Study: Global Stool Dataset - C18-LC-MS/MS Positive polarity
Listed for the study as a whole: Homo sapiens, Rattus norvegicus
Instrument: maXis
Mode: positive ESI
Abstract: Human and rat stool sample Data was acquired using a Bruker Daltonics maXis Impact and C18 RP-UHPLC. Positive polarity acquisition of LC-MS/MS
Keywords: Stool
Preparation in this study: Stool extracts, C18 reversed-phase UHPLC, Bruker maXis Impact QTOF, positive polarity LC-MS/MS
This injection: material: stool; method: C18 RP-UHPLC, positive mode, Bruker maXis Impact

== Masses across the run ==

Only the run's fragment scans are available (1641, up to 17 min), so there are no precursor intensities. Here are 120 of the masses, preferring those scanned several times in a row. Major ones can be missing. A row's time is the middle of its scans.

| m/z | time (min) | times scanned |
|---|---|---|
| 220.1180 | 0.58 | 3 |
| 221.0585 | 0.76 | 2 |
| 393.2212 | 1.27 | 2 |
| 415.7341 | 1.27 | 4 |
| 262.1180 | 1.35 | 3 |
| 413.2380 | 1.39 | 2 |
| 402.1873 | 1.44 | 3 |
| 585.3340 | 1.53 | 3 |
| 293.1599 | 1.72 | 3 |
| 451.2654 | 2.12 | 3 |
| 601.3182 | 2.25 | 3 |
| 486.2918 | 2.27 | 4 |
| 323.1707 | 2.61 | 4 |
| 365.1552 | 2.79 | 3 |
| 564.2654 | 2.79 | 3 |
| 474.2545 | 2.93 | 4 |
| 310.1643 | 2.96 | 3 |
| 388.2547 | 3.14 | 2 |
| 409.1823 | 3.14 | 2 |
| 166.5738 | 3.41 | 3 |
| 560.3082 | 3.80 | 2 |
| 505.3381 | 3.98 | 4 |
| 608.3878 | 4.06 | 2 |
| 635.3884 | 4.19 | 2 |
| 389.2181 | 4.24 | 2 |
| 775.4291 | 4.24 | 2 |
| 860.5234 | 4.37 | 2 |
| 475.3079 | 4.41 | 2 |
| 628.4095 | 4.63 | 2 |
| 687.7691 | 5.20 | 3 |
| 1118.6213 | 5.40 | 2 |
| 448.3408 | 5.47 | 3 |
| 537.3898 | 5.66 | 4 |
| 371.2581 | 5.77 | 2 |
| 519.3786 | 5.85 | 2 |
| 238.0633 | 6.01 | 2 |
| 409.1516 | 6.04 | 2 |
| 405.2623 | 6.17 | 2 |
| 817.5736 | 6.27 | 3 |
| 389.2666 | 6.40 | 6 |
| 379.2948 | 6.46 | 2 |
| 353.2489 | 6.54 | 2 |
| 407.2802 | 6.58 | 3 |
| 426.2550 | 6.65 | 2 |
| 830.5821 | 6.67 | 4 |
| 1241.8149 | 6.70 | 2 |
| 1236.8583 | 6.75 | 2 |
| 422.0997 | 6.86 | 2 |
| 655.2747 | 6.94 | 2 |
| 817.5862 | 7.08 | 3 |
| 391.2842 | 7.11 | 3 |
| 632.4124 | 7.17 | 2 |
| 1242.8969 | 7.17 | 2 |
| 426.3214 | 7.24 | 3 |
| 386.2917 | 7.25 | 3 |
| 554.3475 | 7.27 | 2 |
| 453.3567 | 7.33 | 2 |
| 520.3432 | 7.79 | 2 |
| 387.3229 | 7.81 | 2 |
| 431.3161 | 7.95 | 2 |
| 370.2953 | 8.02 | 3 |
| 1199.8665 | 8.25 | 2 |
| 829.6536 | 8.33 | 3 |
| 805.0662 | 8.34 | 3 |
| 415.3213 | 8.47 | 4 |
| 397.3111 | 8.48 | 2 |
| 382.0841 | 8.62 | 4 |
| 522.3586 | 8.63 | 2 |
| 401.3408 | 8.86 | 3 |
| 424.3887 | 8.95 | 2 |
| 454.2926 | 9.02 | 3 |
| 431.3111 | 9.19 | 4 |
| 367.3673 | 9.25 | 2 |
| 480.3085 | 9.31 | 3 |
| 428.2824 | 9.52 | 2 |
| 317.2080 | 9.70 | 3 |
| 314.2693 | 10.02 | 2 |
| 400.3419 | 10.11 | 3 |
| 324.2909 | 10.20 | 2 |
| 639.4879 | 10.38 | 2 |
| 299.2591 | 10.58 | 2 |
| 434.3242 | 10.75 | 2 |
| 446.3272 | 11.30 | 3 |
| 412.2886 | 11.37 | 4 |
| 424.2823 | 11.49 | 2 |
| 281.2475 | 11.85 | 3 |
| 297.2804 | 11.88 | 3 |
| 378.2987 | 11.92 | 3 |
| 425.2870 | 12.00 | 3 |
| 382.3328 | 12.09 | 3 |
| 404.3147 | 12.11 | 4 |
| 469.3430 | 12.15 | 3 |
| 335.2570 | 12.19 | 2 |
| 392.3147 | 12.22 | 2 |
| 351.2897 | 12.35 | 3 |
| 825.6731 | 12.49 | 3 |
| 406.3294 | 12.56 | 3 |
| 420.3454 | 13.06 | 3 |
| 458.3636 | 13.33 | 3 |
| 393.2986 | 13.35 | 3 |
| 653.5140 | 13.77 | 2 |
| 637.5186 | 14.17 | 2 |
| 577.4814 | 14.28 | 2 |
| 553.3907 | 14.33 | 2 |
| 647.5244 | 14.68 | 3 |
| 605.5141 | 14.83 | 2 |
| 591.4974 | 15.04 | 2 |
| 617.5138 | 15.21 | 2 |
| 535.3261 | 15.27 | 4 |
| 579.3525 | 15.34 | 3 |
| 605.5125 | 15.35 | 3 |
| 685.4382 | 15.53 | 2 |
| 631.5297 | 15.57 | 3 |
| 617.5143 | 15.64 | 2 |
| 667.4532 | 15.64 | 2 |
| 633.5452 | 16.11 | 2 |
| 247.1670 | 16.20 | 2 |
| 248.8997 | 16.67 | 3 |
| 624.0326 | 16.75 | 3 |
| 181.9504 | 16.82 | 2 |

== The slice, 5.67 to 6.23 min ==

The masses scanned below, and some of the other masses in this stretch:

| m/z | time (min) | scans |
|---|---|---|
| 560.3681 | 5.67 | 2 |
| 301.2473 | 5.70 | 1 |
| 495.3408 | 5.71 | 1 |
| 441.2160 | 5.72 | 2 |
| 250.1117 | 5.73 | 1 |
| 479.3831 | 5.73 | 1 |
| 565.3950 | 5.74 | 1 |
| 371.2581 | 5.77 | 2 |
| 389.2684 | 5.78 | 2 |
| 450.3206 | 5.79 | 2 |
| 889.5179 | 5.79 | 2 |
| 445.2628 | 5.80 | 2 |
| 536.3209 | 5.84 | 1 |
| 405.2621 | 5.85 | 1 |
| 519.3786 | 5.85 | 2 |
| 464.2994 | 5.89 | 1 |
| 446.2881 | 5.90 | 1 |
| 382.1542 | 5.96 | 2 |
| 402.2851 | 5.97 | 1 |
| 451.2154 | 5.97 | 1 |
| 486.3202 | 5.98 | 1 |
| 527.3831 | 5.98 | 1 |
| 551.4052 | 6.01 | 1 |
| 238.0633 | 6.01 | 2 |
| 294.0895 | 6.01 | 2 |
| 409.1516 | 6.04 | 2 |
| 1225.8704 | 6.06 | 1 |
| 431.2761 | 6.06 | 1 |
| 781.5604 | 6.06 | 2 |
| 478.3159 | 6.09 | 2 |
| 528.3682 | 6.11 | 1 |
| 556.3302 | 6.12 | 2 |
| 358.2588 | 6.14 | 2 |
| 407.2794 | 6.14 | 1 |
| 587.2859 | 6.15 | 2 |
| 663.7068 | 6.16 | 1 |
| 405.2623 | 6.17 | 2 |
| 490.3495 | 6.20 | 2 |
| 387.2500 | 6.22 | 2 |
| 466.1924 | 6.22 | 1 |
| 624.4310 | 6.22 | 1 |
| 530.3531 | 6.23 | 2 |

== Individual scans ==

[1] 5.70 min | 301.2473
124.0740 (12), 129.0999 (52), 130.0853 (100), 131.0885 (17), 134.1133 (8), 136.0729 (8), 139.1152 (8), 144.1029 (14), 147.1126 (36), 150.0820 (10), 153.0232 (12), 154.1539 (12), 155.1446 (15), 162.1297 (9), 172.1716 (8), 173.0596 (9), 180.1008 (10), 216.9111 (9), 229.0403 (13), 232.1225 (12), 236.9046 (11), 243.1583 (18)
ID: Tentatively Lys-C10:0, CCCCCCCCCC(=O)NC(CCCCN)C(=O)O or a related isomer (C16H32N2O3, [M+H]+). Much of the strong signal is not assigned to this ion.

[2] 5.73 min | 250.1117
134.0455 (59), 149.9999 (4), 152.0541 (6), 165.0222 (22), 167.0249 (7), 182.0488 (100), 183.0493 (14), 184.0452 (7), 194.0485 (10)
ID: Ion C11H16N5S+, likely [M+H]+ of C11H15N5S; structure open.
Possible structures for C11H15N5S [M+H]+ (probability): N-(3-methylbut-2-enyl)-2-methylsulfanyl-7H-purin-6-amine, CSc1nc(NCC=C(C)C)c2[nH]cnc2n1 34% | none of these 66%

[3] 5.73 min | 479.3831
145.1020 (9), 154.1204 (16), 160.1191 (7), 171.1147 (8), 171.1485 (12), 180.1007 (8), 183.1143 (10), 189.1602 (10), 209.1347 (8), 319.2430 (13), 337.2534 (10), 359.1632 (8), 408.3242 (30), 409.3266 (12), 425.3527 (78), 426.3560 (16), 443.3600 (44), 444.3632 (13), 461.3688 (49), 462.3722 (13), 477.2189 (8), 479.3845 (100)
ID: The ion is C28H51N2O4+.
Possible structures (probability): Putrescine-CA, CC(CCC(=O)NCCCCN)C1CCC2C3C(O)CC4CC(O)CCC4(C)C3CC(O)C12C as [M+H]+ 15% | CC(CCC(=O)NCCN(C)C)C1CCC2C3C(O)CC4CC(O)CCC4(C)C3CC(O)C12C as [M+H]+ 10% | CC(CCC(=O)NCC1CC1)C1CCC2C3C(O)CC4CC(O)CCC4(C)C3CC(O)C12C as [M+NH4]+ 5% | none of these 70%

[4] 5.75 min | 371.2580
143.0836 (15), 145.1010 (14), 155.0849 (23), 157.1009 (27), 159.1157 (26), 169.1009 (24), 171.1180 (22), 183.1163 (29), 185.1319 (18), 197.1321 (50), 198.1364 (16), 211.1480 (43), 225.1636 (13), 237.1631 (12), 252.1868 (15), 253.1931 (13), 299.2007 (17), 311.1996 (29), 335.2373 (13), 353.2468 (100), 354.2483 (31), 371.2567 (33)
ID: Level 3: related to the [M+H-2H2O]+ ion of a known compound, CC(CCC(=O)O)C1CCC2(O)C3C(O)CC4CC(O)CCC4(C)C3CCC12C, with -H2 (-2.0157 Da). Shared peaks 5, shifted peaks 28. Ion formula C24H35O3+. The scaffold is a hypothesis.

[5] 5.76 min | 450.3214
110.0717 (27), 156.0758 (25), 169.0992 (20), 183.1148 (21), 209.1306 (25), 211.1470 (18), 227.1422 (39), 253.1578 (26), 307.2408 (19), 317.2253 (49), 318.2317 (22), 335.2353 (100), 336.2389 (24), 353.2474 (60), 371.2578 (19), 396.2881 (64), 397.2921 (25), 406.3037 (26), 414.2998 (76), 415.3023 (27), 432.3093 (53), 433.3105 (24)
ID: Ion C26H44NO5+, likely [M+H]+ of C26H43NO5; structure open. Likely class: Steroids and steroid derivatives.
Possible structures for C26H43NO5 [M+H]+ (probability): CC(CCC(=O)OCCN)C1CCC2C3C(=O)CC4CC(O)CCC4(C)C3CC(O)C12C (in silico) 19% | CC(CCC(=O)NCCO)C1CCC2C3C(=O)CC4CC(O)CCC4(C)C3CC(O)C12C (in silico) 3% | none of these 78%

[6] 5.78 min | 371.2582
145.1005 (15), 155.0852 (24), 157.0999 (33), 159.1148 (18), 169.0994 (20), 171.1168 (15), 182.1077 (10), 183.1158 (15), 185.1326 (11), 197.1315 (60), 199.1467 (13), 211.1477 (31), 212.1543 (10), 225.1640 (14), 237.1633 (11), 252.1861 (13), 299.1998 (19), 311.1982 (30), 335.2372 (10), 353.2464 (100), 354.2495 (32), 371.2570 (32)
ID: Level 3: related to the [M+H-2H2O]+ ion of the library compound, CC(CCC(=O)O)C1CCC2(O)C3C(O)CC4CC(O)CCC4(C)C3CCC12C, with -H2 (-2.0157 Da). 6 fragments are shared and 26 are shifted. That gives C24H35O3+. Treat the relationship as a lead only.

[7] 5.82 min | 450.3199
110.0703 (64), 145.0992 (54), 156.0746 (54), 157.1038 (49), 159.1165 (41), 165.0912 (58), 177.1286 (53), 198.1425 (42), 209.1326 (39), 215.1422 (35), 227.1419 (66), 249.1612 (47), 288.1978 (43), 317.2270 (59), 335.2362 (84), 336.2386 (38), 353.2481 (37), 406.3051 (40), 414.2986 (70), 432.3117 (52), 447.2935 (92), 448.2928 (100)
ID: Tentative composition C26H44NO5+.
Possible structures for C26H43NO5 [M+H]+ (probability): glycodeoxycholic acid, CC(CCC(=O)NCC(=O)O)C1CCC2C3CCC4CC(O)CCC4(C)C3CC(O)C12C 11% | none of these 89%

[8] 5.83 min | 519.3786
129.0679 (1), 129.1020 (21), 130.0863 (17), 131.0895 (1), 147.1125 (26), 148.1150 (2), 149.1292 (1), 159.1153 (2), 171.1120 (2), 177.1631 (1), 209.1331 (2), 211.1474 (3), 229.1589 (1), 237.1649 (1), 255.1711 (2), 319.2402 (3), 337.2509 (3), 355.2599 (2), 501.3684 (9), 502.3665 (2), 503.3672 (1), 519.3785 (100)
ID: Precursor ion composition C30H51N2O5+; no structure assigned.

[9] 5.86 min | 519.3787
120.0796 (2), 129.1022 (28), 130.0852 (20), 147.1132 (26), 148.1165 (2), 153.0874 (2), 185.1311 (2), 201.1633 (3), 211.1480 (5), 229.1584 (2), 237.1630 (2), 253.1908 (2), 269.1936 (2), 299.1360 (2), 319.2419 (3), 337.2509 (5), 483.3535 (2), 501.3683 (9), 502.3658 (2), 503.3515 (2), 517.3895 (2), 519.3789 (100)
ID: The ion is C30H51N2O5+.

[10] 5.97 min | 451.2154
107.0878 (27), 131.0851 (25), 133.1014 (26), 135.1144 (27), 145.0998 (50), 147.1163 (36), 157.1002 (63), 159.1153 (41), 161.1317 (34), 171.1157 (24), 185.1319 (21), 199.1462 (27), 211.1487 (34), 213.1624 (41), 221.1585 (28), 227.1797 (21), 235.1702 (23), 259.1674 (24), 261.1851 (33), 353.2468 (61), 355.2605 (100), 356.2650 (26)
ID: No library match. Ranked ion formulas (unconfirmed): C24H35O6S+ 0.34. By mass alone: 133.1014 C10H13+.

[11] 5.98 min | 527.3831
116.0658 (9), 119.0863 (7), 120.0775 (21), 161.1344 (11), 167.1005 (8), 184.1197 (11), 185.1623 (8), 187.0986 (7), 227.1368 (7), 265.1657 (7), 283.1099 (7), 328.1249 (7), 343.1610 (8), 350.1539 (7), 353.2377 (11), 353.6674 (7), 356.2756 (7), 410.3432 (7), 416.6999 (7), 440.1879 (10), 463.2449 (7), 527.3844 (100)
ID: Tentative composition C30H52N2NaO4+. This ion alone may not settle the call.

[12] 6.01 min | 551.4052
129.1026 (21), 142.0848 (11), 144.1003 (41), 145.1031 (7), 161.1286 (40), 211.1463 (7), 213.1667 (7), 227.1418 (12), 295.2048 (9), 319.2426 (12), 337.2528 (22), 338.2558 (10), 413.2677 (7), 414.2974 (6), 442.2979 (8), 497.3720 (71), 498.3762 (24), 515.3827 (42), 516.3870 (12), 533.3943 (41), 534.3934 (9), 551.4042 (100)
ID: Ion C31H55N2O6+, likely [M+H]+ of C31H54N2O6; structure open.

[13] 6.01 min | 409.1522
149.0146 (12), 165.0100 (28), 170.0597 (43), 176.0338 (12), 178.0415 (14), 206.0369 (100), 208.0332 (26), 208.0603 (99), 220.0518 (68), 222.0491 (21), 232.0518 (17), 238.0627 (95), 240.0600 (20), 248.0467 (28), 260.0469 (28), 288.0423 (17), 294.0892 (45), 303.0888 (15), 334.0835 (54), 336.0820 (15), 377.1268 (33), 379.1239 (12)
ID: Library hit: amlodipine; C20H25ClN2O5; [M+H]+; CCOC(=O)C1=C(COCCN)NC(C)=C(C(=O)OC)C1c1ccccc1Cl. The isomer CCOC(=O)C1=C(COCCN)N=C(C)C(C(=O)OC)C1c1ccccc1Cl fits about as well.

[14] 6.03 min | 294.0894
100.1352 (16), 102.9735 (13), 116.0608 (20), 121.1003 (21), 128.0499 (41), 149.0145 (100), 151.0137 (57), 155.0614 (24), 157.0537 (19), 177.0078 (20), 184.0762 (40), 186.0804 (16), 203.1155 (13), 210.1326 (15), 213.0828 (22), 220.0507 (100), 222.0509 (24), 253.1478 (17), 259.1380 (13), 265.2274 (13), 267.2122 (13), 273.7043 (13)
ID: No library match. Formula: undetermined. By mass alone: 128.0499 C9H6N+.

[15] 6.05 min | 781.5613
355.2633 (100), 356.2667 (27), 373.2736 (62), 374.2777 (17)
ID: The ion is C48H77O8+.

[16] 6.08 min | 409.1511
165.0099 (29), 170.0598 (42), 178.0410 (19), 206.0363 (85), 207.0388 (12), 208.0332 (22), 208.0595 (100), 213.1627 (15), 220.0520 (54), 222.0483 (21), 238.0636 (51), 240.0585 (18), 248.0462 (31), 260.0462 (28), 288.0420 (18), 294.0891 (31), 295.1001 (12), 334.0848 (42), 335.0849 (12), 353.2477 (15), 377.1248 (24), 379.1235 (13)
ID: amlodipine, CCOC(=O)C1=C(COCCN)NC(C)=C(C(=O)OC)C1c1ccccc1Cl; C20H25ClN2O5, [M+H]+. No standard was run.
Possible structures for C20H25ClN2O5 [M+H]+ (probability): amlodipine, CCOC(=O)C1=C(COCCN)NC(C)=C(C(=O)OC)C1c1ccccc1Cl 96% | none of these 4%

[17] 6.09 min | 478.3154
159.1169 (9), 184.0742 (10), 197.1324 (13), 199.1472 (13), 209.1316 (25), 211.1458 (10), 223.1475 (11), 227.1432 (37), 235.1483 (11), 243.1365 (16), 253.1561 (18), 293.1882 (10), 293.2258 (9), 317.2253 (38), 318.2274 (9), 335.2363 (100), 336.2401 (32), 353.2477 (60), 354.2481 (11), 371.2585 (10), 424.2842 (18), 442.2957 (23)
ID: Ion C27H44NO6+, likely [M+H]+ of C27H43NO6; structure open.
Possible structures for C27H43NO6 [M+H]+ (probability): CC(NC(=O)CCC(C)C1CCC2C3C(=O)CC4CC(O)CCC4(C)C3CC(O)C12C)C(=O)O (in silico) 13% | CC(CCC(=O)N(C)CC(=O)O)C1CCC2C3C(=O)CC4CC(O)CCC4(C)C3CC(O)C12C (in silico) 3% | none of these 84%

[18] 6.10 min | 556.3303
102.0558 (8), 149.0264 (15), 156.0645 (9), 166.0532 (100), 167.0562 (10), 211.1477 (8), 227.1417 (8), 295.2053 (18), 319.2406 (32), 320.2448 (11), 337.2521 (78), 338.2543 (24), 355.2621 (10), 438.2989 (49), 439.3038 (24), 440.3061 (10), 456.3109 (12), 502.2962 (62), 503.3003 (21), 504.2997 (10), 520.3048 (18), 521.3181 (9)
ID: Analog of Met-CA (CSCCC(NC(=O)CCC(C)C1CCC2C3C(O)CC4CC(O)CCC4(C)C3CC(O)C12C)C(=O)O); mass difference +15.9949, +O. (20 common, 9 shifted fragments) So [M+H]+ of C29H49NO7S. The scaffold is a hypothesis.

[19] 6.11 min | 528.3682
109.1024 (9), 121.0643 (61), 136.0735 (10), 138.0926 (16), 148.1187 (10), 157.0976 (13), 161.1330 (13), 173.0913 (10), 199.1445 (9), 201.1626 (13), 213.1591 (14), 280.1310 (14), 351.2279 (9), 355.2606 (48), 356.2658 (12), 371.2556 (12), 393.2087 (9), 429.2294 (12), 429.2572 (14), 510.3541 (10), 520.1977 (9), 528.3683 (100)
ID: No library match. Formula: undetermined. Precursor loses H2O to 510.3541. By mass alone: 161.1330 C12H17+, 138.0926 C8H12NO+, 109.1024 C8H13+.

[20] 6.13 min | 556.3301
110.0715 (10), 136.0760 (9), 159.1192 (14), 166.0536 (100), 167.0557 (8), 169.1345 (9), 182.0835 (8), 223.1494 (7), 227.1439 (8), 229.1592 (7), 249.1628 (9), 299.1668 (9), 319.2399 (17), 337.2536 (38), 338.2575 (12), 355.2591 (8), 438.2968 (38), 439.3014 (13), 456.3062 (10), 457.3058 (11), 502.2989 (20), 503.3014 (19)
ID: Ion C29H50NO7S+, likely [M+H]+ of C29H49NO7S; structure open. Likely class: Steroids and steroid derivatives.
Possible structures for C29H49NO7S [M+H]+ (probability): CC(CCC(=O)NC(CCS(C)=O)C(=O)O)C1CCC2C3C(O)CC4CC(O)CCC4(C)C3CC(O)C12C (in silico) 19% | CC(CCC(=O)NC(CCS(C)=O)C(=O)O)C1CCC2C3C(O)C(O)C4CC(O)CCC4(C)C3CCC12C (in silico) 3% | none of these 78%

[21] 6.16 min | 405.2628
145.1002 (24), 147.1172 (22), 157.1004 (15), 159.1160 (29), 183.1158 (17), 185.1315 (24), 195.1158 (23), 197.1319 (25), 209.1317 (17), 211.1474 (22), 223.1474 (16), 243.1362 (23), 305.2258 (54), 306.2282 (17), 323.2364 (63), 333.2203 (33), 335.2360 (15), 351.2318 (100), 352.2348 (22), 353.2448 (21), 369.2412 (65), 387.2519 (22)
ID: Level 2: 3a-7,12-diketo-cholanic-acid | C24H36O5 | [M+H]+ | CC(CCC(=O)O)C1CCC2C3C(=O)CC4CC(O)CCC4(C)C3CC(=O)C12C

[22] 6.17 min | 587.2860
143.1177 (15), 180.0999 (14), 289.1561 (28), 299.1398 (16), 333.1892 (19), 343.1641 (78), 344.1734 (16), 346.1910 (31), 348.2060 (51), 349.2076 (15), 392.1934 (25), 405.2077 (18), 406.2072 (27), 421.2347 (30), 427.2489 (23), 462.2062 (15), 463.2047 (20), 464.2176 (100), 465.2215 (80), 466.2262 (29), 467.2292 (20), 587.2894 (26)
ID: Ion C33H39N4O6+, likely [M+H]+ of C33H38N4O6; structure open.
Possible structures for C33H38N4O6 [M+H]+ (probability): C=CC1=C(C)C(Cc2[nH]c(C=c3[nH]c(=CC4=NC(=O)C(C)C4=CC)c(C)c3CCC(=O)O)c(CCC(=O)O)c2C)NC1=O 22% | none of these 78%

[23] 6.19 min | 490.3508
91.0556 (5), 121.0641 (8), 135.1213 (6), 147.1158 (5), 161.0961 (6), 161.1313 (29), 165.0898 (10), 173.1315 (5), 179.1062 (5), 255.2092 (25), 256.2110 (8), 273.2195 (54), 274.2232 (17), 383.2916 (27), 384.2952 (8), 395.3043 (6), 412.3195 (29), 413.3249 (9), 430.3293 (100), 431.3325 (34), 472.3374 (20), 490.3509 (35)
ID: Ion C29H48NO5+, likely [M+H]+ of C29H47NO5; structure open.
Possible structures for C29H47NO5 [M+H]+ (probability): CC(=O)OC1CC(CO)CNC12OC1CC3C4CCC5CC(O)CCC5(C)C4CCC3(C)C1C2C (in silico) 15% | CC(=O)OC1CCC2(C)C(CCC3C2CCC2(C)C3CC3OC4(NCC(CO)CC4O)C(C)C32)C1 (in silico) 3% | none of these 82%

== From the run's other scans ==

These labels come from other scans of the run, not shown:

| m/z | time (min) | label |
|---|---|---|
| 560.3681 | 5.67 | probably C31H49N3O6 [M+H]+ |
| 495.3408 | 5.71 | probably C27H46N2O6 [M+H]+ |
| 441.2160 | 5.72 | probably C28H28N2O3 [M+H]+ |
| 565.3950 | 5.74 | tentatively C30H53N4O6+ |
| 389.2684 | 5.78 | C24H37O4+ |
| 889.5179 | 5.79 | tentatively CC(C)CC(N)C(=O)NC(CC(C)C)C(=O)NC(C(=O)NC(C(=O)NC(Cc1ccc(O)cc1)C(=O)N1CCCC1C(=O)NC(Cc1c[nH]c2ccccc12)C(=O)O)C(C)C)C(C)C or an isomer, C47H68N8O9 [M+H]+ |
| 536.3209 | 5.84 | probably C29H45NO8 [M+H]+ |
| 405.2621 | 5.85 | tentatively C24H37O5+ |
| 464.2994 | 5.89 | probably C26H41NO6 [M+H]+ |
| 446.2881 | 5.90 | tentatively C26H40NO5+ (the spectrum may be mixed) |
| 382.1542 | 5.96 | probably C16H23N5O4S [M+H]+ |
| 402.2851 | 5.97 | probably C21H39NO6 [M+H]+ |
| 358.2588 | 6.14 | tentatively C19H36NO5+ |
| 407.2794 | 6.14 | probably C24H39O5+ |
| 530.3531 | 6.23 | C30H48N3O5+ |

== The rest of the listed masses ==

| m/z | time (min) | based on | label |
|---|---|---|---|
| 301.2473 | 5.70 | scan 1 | tentatively Lys-C10:0 or an isomer, C16H32N2O3 [M+H]+ (the spectrum may be mixed) |
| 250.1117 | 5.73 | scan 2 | probably C11H15N5S [M+H]+ |
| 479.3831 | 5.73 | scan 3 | C28H51N2O4+ |
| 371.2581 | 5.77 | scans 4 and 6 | C24H35O3+ |
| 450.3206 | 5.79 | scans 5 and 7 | probably C26H43NO5 [M+H]+ |
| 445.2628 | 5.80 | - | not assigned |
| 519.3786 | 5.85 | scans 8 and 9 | C30H51N2O5+ |
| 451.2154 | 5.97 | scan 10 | not assigned |
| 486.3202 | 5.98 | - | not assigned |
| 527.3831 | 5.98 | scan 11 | tentatively C30H52N2NaO4+ |
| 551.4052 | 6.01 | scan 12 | probably C31H54N2O6 [M+H]+ |
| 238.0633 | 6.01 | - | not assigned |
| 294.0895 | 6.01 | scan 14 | not assigned |
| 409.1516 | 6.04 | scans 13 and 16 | putatively amlodipine or an isomer, C20H25ClN2O5 [M+H]+ |
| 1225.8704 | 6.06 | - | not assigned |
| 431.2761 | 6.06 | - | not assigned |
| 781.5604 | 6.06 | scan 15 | C48H77O8+ |
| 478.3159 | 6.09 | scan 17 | probably C27H43NO6 [M+H]+ |
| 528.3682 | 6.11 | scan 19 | not assigned |
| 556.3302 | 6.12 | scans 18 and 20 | probably C29H49NO7S [M+H]+ |
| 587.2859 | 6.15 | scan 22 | probably C33H38N4O6 [M+H]+ |
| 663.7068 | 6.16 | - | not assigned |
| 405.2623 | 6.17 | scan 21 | putatively 3a-7,12-diketo-cholanic-acid, C24H36O5 [M+H]+ |
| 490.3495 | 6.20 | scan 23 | probably C29H47NO5 [M+H]+ |
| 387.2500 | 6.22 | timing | probably [M+H-H2O]+ of the molecule that gives 405.2623 (putatively 3a-7,12-diketo-cholanic-acid) |
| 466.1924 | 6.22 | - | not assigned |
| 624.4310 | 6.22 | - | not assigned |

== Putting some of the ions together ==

- At 6.17 min, 2 masses probably come from one molecule, putatively 3a-7,12-diketo-cholanic-acid (C24H36O5): 405.2623 [M+H]+ and 387.2500 [M+H-H2O]+.